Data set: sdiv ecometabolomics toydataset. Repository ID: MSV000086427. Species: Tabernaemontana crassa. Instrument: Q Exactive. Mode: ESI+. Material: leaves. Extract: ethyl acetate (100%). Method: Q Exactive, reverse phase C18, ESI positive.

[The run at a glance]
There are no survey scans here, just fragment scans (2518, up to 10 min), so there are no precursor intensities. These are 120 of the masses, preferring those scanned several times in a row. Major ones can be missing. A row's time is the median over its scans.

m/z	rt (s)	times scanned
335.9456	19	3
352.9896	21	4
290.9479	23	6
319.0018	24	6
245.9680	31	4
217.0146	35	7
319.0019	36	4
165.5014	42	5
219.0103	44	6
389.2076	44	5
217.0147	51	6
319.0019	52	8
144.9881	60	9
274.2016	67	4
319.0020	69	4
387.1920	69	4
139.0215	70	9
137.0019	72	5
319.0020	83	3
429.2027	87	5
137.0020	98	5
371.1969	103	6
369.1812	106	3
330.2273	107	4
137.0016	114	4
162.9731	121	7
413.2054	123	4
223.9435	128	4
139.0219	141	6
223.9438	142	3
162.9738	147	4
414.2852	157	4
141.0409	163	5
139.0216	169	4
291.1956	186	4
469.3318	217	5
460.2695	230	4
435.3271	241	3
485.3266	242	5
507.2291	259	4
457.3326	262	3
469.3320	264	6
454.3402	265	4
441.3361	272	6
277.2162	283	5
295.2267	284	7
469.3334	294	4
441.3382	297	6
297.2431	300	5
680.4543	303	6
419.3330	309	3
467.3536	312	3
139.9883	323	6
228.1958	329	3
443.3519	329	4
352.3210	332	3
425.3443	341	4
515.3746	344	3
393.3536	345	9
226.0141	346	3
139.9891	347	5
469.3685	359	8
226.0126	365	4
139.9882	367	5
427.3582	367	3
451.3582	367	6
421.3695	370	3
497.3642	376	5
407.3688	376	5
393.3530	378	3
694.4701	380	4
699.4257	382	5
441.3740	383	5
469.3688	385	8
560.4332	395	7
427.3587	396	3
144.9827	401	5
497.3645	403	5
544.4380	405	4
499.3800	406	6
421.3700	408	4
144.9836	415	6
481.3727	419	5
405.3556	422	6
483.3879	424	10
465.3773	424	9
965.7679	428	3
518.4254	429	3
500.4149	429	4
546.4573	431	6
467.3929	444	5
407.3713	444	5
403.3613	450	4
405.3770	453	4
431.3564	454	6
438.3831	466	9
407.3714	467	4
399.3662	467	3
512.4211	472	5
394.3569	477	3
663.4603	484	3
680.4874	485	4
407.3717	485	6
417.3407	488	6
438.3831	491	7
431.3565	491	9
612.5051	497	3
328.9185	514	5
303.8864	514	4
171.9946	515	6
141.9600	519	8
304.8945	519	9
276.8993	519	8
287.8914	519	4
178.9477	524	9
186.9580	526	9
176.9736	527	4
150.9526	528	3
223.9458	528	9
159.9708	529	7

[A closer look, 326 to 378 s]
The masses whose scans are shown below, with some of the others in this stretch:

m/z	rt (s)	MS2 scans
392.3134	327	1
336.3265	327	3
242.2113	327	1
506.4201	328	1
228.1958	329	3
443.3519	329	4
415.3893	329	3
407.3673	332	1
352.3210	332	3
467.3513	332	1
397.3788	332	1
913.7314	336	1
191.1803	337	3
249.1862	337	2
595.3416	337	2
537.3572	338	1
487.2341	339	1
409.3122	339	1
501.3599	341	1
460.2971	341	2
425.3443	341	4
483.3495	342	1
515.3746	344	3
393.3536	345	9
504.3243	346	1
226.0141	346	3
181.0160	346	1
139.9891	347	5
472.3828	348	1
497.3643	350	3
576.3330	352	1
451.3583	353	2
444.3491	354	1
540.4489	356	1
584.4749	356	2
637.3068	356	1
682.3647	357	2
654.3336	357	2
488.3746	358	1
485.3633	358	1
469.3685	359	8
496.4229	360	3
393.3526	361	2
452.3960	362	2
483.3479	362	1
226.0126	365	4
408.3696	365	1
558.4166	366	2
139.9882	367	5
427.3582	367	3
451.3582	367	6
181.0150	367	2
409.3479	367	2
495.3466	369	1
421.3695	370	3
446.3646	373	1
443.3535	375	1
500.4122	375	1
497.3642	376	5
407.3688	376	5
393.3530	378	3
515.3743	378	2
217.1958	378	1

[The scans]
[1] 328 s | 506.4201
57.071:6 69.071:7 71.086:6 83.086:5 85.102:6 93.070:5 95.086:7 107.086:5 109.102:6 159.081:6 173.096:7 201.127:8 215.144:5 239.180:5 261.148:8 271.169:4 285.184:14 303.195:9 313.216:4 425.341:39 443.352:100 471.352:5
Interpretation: Tentative composition C31H56NO4+. This ion alone may not settle the call. (p = 0.56).
Annotated peaks:
- 57.071 = C4H9+
- 69.071 = C5H9+
- 71.086 = C5H11+
- 83.086 = C6H11+
- 85.102 = C6H13+
- 93.070 = C7H9+
- 95.086 = C7H11+
- 107.086 = C8H11+
- 109.102 = C8H13+
- 159.081 = C11H11O+
- 173.096 = C12H13O+
- 201.127 = C14H17O+
- 215.144 = C15H19O+
- 239.180 = C18H23+
- 261.148 = C16H21O3+
- 271.169 = C18H23O2+
- 425.341 = C29H45O2+
- 443.352 = C29H47O3+

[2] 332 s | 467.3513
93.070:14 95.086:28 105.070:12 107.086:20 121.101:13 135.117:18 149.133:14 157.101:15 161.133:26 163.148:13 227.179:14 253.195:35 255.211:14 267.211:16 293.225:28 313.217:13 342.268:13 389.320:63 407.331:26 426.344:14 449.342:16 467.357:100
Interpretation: Tentative composition C31H47O3+. (p = 0.54).
Annotated peaks:
- 93.070 = C7H9+
- 95.086 = C7H11+
- 105.070 = C8H9+
- 107.086 = C8H11+
- 135.117 = C10H15+
- 149.133 = C11H17+
- 157.101 = C12H13+
- 161.133 = C12H17+
- 163.148 = C12H19+
- 227.179 = C17H23+
- 253.195 = C19H25+
- 255.211 = C19H27+
- 267.211 = C20H27+
- 293.225 = C22H29+
- 313.217 = C21H29O2+
- 389.320 = C29H41+
- 407.331 = C29H43O+
- 449.342 = C31H45O2+
- 467.357 = precursor

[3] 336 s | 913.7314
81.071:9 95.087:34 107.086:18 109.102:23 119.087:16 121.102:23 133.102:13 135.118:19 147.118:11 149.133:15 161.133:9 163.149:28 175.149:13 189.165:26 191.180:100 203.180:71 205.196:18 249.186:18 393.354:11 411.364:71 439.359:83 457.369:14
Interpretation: Ion formula C60H97O6+; adduct and structure open. This scan alone may not settle the call. (p = 0.93).
Annotated peaks:
- 81.071 = C6H9+
- 95.087 = C7H11+
- 107.086 = C8H11+
- 109.102 = C8H13+
- 119.087 = C9H11+
- 133.102 = C10H13+
- 135.118 = C10H15+
- 147.118 = C11H15+
- 149.133 = C11H17+
- 161.133 = C12H17+
- 163.149 = C12H19+
- 175.149 = C13H19+
- 189.165 = C14H21+
- 191.180 = C14H23+
- 203.180 = C15H23+
- 205.196 = C15H25+
- 249.186 = C16H25O2+
- 393.354 = C29H45+
- 411.364 = C29H47O+
- 439.359 = C30H47O2+
- 457.369 = C30H49O3+

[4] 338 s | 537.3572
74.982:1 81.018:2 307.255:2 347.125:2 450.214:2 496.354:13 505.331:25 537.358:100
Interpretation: Precursor loses CH4O to 505.331. Tentative formulas, best first: C34H49O5+ 0.27. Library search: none.

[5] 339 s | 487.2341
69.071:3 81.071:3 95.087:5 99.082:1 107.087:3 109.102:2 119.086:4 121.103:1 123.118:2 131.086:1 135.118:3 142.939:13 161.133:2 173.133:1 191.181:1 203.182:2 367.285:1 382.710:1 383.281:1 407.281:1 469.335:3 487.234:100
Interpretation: Low-mass fragments fit 173.133 C13H17+, 161.133 C12H17+, 135.118 C10H15+, 131.086 C10H11+, 123.118 C9H15+, 119.086 C9H11+, 109.102 C8H13+, 107.087 C8H11+, 95.087 C7H11+, 81.071 C6H9+, 69.071 C5H9+. No formula scored well. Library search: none.

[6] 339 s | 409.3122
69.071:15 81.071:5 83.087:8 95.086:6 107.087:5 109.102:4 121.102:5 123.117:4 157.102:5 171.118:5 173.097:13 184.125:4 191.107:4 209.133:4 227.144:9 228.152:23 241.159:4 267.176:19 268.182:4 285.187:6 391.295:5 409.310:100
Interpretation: Tentative composition C28H41O2+. This scan alone may not settle the call. (p = 0.74).
Annotated peaks:
- 69.071 = C5H9+
- 81.071 = C6H9+
- 83.087 = C6H11+
- 95.086 = C7H11+
- 107.087 = C8H11+
- 109.102 = C8H13+
- 123.117 = C9H15+
- 157.102 = C12H13+
- 171.118 = C13H15+
- 173.097 = C12H13O+
- 191.107 = C12H15O2+
- 209.133 = C16H17+
- 227.144 = C16H19O+
- 241.159 = C17H21O+
- 267.176 = C19H23O+
- 285.187 = C19H25O2+
- 409.310 = precursor

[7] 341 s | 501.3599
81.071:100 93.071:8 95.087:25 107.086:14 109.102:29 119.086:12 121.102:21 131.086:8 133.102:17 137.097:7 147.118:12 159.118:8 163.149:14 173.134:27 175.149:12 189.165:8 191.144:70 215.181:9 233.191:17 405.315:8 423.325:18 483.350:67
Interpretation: Tentative composition C31H49O5+. (p = 0.55).
Annotated peaks:
- 81.071 = C6H9+
- 93.071 = C7H9+
- 95.087 = C7H11+
- 107.086 = C8H11+
- 109.102 = C8H13+
- 119.086 = C9H11+
- 131.086 = C10H11+
- 133.102 = C10H13+
- 137.097 = C9H13O+
- 147.118 = C11H15+
- 159.118 = C12H15+
- 163.149 = C12H19+
- 173.134 = C13H17+
- 175.149 = C13H19+
- 189.165 = C14H21+
- 191.144 = C13H19O+
- 215.181 = C16H23+
- 233.191 = C16H25O+
- 405.315 = C29H41O+
- 423.325 = C29H43O2+
- 483.350 = C31H47O4+

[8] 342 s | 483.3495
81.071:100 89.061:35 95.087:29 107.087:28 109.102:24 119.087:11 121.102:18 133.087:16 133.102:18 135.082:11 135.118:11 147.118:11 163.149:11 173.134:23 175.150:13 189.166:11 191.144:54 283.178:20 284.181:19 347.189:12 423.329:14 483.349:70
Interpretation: C31H46O4, [M+H]+: COC(=O)C1(C)CCC2(C)CCC3(C)C(=CC(=O)C4C5(C)CCC(=O)C(C)(C)C5CCC43C)C2C1 or an isomer (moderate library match). Alternative with the same formula: COC(=O)C1(C)CCC2(C)CCC3(C)C(=C2C1)CC(=O)C1C2(C)CCC(=O)C(C)(C)C2CCC13C.
Annotated peaks:
- 81.071 = C6H9+
- 95.087 = C7H11+
- 107.087 = C8H11+
- 109.102 = C8H13+
- 119.087 = C9H11+
- 133.102 = C10H13+
- 135.082 = C9H11O+
- 135.118 = C10H15+
- 147.118 = C11H15+
- 163.149 = C12H19+
- 173.134 = C13H17+
- 175.150 = C13H19+
- 189.166 = C14H21+
- 423.329 = C29H43O2+
- 483.349 = precursor

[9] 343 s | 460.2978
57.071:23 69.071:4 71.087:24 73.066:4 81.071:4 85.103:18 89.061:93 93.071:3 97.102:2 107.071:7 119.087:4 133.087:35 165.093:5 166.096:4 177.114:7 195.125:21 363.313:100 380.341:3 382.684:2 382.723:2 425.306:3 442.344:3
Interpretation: [M+NH4]+ of C20H42O8S; a weak lead is CCCCCCCCCCCCOCCOCCOCCOCCOS(=O)(=O)O or something close to it. (p = 0.67). Class: Organic sulfuric acids and derivatives.
Annotated peaks:
- 57.071 = C4H9+
- 71.087 = C5H11+
- 81.071 = C6H9+
- 85.103 = C6H13+
- 89.061 = C4H9O2+
- 107.071 = C4H11O3+
- 133.087 = C6H13O3+
- 165.093 = C10H13O2+
- 177.114 = C8H17O4+
- 195.125 = C8H19O5+
- 363.313 = C20H43O5+

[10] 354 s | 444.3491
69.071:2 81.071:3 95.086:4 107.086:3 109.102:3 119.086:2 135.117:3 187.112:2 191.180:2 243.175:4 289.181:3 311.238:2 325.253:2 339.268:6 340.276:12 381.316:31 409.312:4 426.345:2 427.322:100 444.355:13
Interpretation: Tentative composition C28H46NO3+. This ion alone may not settle the call. (p = 0.59).
Annotated peaks:
- 95.086 = C7H11+
- 339.268 = C24H35O+
- 381.316 = C27H41O+
- 427.322 = C28H43O3+

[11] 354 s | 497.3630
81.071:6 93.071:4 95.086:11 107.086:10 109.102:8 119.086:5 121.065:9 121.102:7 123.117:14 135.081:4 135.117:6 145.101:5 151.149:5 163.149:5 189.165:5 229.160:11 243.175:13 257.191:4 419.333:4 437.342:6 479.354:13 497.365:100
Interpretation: Ion formula C32H49O4+; adduct and structure open. (p = 1.00).
Annotated peaks:
- 81.071 = C6H9+
- 93.071 = C7H9+
- 95.086 = C7H11+
- 107.086 = C8H11+
- 109.102 = C8H13+
- 119.086 = C9H11+
- 121.065 = C8H9O+
- 123.117 = C9H15+
- 135.081 = C9H11O+
- 135.117 = C10H15+
- 145.101 = C11H13+
- 151.149 = C11H19+
- 163.149 = C12H19+
- 189.165 = C14H21+
- 229.160 = C16H21O+
- 243.175 = C17H23O+
- 257.191 = C18H25O+
- 419.333 = C30H43O+
- 437.342 = C30H45O2+
- 479.354 = C32H47O3+
- 497.365 = precursor

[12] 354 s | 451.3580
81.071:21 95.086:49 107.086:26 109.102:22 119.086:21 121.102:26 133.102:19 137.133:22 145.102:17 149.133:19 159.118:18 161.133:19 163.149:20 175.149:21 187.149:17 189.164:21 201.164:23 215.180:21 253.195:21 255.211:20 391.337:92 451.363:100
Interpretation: Ion formula C31H47O2+; adduct and structure open. (p = 0.97). Class: Prenol lipids.
Annotated peaks:
- 81.071 = C6H9+
- 95.086 = C7H11+
- 107.086 = C8H11+
- 109.102 = C8H13+
- 119.086 = C9H11+
- 133.102 = C10H13+
- 137.133 = C10H17+
- 145.102 = C11H13+
- 149.133 = C11H17+
- 159.118 = C12H15+
- 161.133 = C12H17+
- 163.149 = C12H19+
- 175.149 = C13H19+
- 187.149 = C14H19+
- 189.164 = C14H21+
- 201.164 = C15H21+
- 215.180 = C16H23+
- 253.195 = C19H25+
- 255.211 = C19H27+
- 391.337 = C29H43+
- 451.363 = precursor

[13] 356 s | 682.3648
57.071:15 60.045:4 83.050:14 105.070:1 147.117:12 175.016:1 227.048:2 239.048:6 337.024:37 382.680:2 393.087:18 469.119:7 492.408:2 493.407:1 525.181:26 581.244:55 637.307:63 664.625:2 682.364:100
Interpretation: Precursor loses C2H7N to 637.307. Low-mass fragments fit 60.045 C2H6NO+, 57.071 C4H9+. Tentative formulas, best first: C35H56NO10S+ 0.10. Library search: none.

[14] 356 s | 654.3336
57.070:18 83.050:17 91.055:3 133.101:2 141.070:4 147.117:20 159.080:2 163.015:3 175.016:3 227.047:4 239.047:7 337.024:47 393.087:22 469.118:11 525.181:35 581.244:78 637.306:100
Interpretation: [M+NH4]+ of C33H50O8P2; best candidate, uncertain: CC(C)(C)c1ccc(OP2(=O)OCC3(CO2)COP(=O)(Oc2ccc(C(C)(C)C)cc2C(C)(C)C)OC3)c(C(C)(C)C)c1. (p = 0.51).
Structure candidates for C33H50O8P2 [M+NH4]+, most likely first:
- CC(C)(C)c1ccc(OP2(=O)OCC3(CO2)COP(=O)(Oc2ccc(C(C)(C)C)cc2C(C)(C)C)OC3)c(C(C)(C)C)c1, p=0.51
- something else, p=0.49
Annotated peaks:
- 57.070 = C4H9+
- 83.050 = C5H7O+
- 147.117 = C11H15+
- 393.087 = C15H23O8P2+
- 469.118 = C21H27O8P2+
- 525.181 = C25H35O8P2+
- 581.244 = C29H43O8P2+
- 637.306 = C33H51O8P2+

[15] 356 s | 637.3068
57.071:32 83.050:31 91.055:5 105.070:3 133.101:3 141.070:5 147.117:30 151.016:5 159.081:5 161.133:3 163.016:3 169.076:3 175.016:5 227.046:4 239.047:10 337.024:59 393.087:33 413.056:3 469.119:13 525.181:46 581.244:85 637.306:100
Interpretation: Appears at about the same time as scan 14, and the two masses fit one molecule, C33H50O8P2, as [M+NH4]+ there and [M+H]+ here. So this ion is probably C33H51O8P2+.
Annotated peaks:
- 57.071 = C4H9+
- 83.050 = C5H7O+
- 91.055 = C7H7+
- 141.070 = C11H9+
- 147.117 = C11H15+
- 151.016 = C4H8O4P+
- 159.081 = C11H11O+
- 175.016 = C6H8O4P+
- 227.046 = C10H12O4P+
- 393.087 = C15H23O8P2+
- 469.119 = C21H27O8P2+
- 525.181 = C25H35O8P2+
- 581.244 = C29H43O8P2+
- 637.306 = precursor

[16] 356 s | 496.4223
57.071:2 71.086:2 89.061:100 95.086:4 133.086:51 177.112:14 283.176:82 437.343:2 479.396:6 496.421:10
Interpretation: Ion C26H58NO7+, likely [M+NH4]+ of C26H54O7; structure open. (p = 0.91). Class: Organooxygen compounds.
Annotated peaks:
- 283.176 = C12H27O7+
- 479.396 = C26H55O7+
- 496.421 = precursor

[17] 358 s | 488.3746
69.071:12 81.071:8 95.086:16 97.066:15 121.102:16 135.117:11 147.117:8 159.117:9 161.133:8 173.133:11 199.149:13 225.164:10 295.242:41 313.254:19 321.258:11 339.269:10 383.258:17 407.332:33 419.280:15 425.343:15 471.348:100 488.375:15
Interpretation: Ion C30H50NO4+, likely [M+NH4]+ of C30H46O4; structure open. (p = 0.77).
Annotated peaks:
- 69.071 = C5H9+
- 81.071 = C6H9+
- 95.086 = C7H11+
- 97.066 = C6H9O+
- 135.117 = C10H15+
- 147.117 = C11H15+
- 159.117 = C12H15+
- 161.133 = C12H17+
- 173.133 = C13H17+
- 199.149 = C15H19+
- 225.164 = C17H21+
- 295.242 = C22H31+
- 313.254 = C22H33O+
- 339.269 = C24H35O+
- 407.332 = C29H43O+
- 425.343 = C29H45O2+
- 471.348 = C30H47O4+
- 488.375 = precursor

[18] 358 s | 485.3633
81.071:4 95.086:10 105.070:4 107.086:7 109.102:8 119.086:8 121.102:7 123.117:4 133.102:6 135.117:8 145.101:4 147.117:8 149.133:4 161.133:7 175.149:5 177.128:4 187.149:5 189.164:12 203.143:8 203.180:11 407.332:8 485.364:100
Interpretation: Ion formula C31H49O4+; adduct and structure open. (p = 1.00).
Annotated peaks:
- 81.071 = C6H9+
- 95.086 = C7H11+
- 105.070 = C8H9+
- 107.086 = C8H11+
- 109.102 = C8H13+
- 119.086 = C9H11+
- 123.117 = C9H15+
- 133.102 = C10H13+
- 135.117 = C10H15+
- 145.101 = C11H13+
- 147.117 = C11H15+
- 149.133 = C11H17+
- 161.133 = C12H17+
- 175.149 = C13H19+
- 177.128 = C12H17O+
- 187.149 = C14H19+
- 189.164 = C14H21+
- 203.143 = C14H19O+
- 203.180 = C15H23+
- 407.332 = C29H43O+
- 485.364 = precursor

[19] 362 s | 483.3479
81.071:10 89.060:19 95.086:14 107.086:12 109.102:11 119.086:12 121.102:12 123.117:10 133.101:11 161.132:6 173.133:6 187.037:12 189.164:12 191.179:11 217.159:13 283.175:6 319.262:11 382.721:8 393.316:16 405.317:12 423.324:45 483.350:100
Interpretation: Best formula C31H46O4 as [M+H]+; not identified further.
Annotated peaks:
- 81.071 = C6H9+
- 95.086 = C7H11+
- 107.086 = C8H11+
- 109.102 = C8H13+
- 119.086 = C9H11+
- 123.117 = C9H15+
- 133.101 = C10H13+
- 161.132 = C12H17+
- 173.133 = C13H17+
- 189.164 = C14H21+
- 191.179 = C14H23+
- 217.159 = C15H21O+
- 319.262 = C21H35O2+
- 393.316 = C28H41O+
- 405.317 = C29H41O+
- 423.324 = C29H43O2+
- 483.350 = precursor

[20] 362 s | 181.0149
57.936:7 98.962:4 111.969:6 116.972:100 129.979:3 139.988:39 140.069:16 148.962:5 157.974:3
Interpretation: Likely inorganic or metal-containing ion. (p = 0.80)

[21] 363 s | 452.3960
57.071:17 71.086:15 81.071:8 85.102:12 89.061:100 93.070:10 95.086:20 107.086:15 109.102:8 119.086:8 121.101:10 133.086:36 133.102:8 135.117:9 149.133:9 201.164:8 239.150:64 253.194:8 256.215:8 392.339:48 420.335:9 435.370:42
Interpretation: Tentative composition C24H54NO6+. (p = 0.56).
Annotated peaks:
- 57.071 = C4H9+
- 71.086 = C5H11+
- 81.071 = C6H9+
- 85.102 = C6H13+
- 93.070 = C7H9+
- 95.086 = C7H11+
- 107.086 = C8H11+
- 109.102 = C8H13+
- 119.086 = C9H11+
- 133.102 = C10H13+
- 135.117 = C10H15+
- 149.133 = C11H17+
- 201.164 = C15H21+
- 239.150 = C10H23O6+
- 392.339 = C21H46NO5+
- 435.370 = C24H51O6+

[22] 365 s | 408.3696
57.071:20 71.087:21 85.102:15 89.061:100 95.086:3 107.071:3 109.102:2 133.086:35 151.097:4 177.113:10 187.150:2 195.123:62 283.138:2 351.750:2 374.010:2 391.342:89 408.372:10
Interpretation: [M+NH4]+ of C22H46O5; a weak lead is 2-[2-[2-(2-tetradecoxyethoxy)ethoxy]ethoxy]ethanol, CCCCCCCCCCCCCCOCCOCCOCCOCCO or something close to it. (p = 0.69). Class: Organooxygen compounds.
Annotated peaks:
- 57.071 = C4H9+
- 71.087 = C5H11+
- 85.102 = C6H13+
- 195.123 = C8H19O5+
- 391.342 = C22H47O5+
- 408.372 = precursor

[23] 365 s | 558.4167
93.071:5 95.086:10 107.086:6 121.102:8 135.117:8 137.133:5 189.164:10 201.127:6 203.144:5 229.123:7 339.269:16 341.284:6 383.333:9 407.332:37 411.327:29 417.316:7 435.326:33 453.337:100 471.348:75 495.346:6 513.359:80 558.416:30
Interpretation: Precursor loses C2H7N to 513.359. Low-mass fragments fit 107.086 C8H11+, 95.086 C7H11+, 93.071 C7H9+. No formula scored well. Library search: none.

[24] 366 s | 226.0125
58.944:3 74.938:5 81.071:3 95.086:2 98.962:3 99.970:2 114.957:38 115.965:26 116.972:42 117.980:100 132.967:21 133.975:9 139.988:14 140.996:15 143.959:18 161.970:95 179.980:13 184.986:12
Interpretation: Likely inorganic or metal-containing ion. (p = 0.80)

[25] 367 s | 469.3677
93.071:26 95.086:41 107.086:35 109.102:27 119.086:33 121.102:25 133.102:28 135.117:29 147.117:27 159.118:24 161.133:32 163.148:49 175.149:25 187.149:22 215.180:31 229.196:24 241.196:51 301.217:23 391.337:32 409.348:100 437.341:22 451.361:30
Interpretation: Level 3: C31H48O3 | [M+H]+ | methyl betulonate or isomer | C=C(C)C1CCC2(C(=O)OC)CCC3(C)C(CCC4C5(C)CCC(=O)C(C)(C)C5CCC43C)C12.
Annotated peaks:
- 93.071 = C7H9+
- 95.086 = C7H11+
- 107.086 = C8H11+
- 109.102 = C8H13+
- 119.086 = C9H11+
- 133.102 = C10H13+
- 135.117 = C10H15+
- 147.117 = C11H15+
- 159.118 = C12H15+
- 161.133 = C12H17+
- 163.148 = C12H19+
- 175.149 = C13H19+
- 187.149 = C14H19+
- 215.180 = C16H23+
- 229.196 = C17H25+
- 241.196 = C18H25+
- 391.337 = C29H43+
- 409.348 = C29H45O+
- 451.361 = C31H47O2+

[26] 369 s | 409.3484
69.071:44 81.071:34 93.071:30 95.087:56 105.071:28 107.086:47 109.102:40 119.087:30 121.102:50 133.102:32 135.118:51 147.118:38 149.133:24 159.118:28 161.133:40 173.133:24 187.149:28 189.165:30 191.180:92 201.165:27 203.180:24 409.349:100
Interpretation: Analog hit: Ursolic acid | CC1CCC2(C(=O)O)CCC3(C)C(=CCC4C5(C)CCC(O)C(C)(C)C5CCC43C)C2C1C | [M+H-H2O]+ | delta -30.0106 | -CH2O. Ion formula C29H45O+. The formula is firmer than the structure.
Annotated peaks:
- 69.071 = C5H9+
- 81.071 = C6H9+
- 93.071 = C7H9+
- 95.087 = C7H11+
- 105.071 = C8H9+
- 107.086 = C8H11+
- 109.102 = C8H13+
- 119.087 = C9H11+
- 133.102 = C10H13+
- 135.118 = C10H15+
- 147.118 = C11H15+
- 149.133 = C11H17+
- 159.118 = C12H15+
- 161.133 = C12H17+
- 173.133 = C13H17+
- 187.149 = C14H19+
- 189.165 = C14H21+
- 191.180 = C14H23+
- 201.165 = C15H21+
- 203.180 = C15H23+
- 409.349 = precursor

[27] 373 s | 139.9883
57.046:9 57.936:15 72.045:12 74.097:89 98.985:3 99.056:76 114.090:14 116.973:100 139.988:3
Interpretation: Likely inorganic or metal-containing ion. This scan alone may not settle the call. (p = 0.75)

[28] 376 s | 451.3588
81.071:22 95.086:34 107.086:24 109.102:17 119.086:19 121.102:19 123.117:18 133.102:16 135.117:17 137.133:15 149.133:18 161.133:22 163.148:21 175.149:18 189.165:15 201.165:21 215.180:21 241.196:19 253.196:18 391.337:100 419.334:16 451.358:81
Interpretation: Ion formula C31H47O2+; adduct and structure open. (p = 0.96). Class: Prenol lipids.
Annotated peaks:
- 81.071 = C6H9+
- 95.086 = C7H11+
- 107.086 = C8H11+
- 109.102 = C8H13+
- 119.086 = C9H11+
- 123.117 = C9H15+
- 133.102 = C10H13+
- 135.117 = C10H15+
- 137.133 = C10H17+
- 149.133 = C11H17+
- 161.133 = C12H17+
- 163.148 = C12H19+
- 175.149 = C13H19+
- 189.165 = C14H21+
- 201.165 = C15H21+
- 215.180 = C16H23+
- 241.196 = C18H25+
- 253.196 = C19H25+
- 391.337 = C29H43+
- 419.334 = C30H43O+
- 451.358 = precursor

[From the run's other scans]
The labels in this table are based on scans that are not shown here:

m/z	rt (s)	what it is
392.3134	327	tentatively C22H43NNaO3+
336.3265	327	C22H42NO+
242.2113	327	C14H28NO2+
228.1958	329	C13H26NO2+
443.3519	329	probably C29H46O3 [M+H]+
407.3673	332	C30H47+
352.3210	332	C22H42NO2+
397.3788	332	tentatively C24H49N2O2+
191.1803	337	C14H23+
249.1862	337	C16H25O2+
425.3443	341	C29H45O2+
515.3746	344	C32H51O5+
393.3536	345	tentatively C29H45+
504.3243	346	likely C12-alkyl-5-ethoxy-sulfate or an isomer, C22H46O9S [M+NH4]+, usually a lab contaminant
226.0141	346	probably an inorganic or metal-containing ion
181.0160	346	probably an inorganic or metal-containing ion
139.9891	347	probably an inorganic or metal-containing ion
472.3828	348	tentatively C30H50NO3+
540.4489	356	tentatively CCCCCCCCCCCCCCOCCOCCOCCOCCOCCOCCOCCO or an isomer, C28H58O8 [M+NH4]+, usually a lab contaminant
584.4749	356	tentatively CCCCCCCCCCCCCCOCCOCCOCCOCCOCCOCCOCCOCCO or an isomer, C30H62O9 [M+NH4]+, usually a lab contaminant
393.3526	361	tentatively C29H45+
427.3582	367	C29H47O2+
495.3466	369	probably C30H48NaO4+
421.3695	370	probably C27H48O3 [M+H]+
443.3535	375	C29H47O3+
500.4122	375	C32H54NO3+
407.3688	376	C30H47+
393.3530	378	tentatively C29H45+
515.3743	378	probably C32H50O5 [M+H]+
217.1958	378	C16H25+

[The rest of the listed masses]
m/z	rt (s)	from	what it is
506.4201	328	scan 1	tentatively C31H56NO4+
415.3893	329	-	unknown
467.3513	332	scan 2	tentatively C31H47O3+
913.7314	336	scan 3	probably C60H97O6+
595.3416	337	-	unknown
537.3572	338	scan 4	unknown
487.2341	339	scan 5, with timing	probably [M+2Na-H]+ of the molecule that gives 460.2971 (tentatively CCCCCCCCCCCCOCCOCCOCCOCCOS(=O)(=O)O or an isomer), usually a lab contaminant
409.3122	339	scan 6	tentatively C28H41O2+
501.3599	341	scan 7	tentatively C31H49O5+
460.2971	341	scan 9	tentatively CCCCCCCCCCCCOCCOCCOCCOCCOS(=O)(=O)O or an isomer, C20H42O8S [M+NH4]+, usually a lab contaminant
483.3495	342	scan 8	tentatively COC(=O)C1(C)CCC2(C)CCC3(C)C(=CC(=O)C4C5(C)CCC(=O)C(C)(C)C5CCC43C)C2C1 or an isomer, C31H46O4 [M+H]+
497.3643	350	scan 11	C32H49O4+
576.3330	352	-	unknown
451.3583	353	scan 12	C31H47O2+
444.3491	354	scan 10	tentatively C28H46NO3+
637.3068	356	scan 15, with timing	probably [M+H]+ of the molecule that gives 654.3336 (C33H50O8P2), usually a lab contaminant
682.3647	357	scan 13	unknown
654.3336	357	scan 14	tentatively CC(C)(C)c1ccc(OP2(=O)OCC3(CO2)COP(=O)(Oc2ccc(C(C)(C)C)cc2C(C)(C)C)OC3)c(C(C)(C)C)c1, C33H50O8P2 [M+NH4]+, usually a lab contaminant
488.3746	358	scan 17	probably C30H46O4 [M+NH4]+
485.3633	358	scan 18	C31H49O4+
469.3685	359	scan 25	tentatively methyl betulonate or an isomer, C31H48O3 [M+H]+
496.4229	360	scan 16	probably C26H54O7 [M+NH4]+, in a PEG-type series, so probably a contaminant
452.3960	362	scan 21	tentatively C24H54NO6+, in a PEG-type series, so probably a contaminant
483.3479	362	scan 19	probably C31H46O4 [M+H]+
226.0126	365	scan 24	probably an inorganic or metal-containing ion
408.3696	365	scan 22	tentatively 2-[2-[2-(2-tetradecoxyethoxy)ethoxy]ethoxy]ethanol or an isomer, C22H46O5 [M+NH4]+, usually a lab contaminant
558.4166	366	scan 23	unknown
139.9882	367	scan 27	probably an inorganic or metal-containing ion
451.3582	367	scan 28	C31H47O2+
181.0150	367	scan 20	probably an inorganic or metal-containing ion
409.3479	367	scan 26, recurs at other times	C29H45O+ (perhaps background, or a peak's tail)
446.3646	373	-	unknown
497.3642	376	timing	probably [M+H-H2O]+ of the molecule that gives 515.3743 (C32H50O5)

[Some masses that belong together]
- At 341 s, 2 masses probably come from one molecule, tentatively CCCCCCCCCCCCOCCOCCOCCOCCOS(=O)(=O)O or an isomer (C20H42O8S), usually a lab contaminant: 460.2971 [M+NH4]+ and 487.2341 [M+2Na-H]+.
- At 357 s, 2 masses probably come from one molecule, tentatively CC(C)(C)c1ccc(OP2(=O)OCC3(CO2)COP(=O)(Oc2ccc(C(C)(C)C)cc2C(C)(C)C)OC3)c(C(C)(C)C)c1 (C33H50O8P2), usually a lab contaminant: 654.3336 [M+NH4]+ and 637.3068 [M+H]+.
- At 378 s, 2 masses probably come from one molecule, C32H50O5: 515.3743 [M+H]+ and 497.3642 [M+H-H2O]+.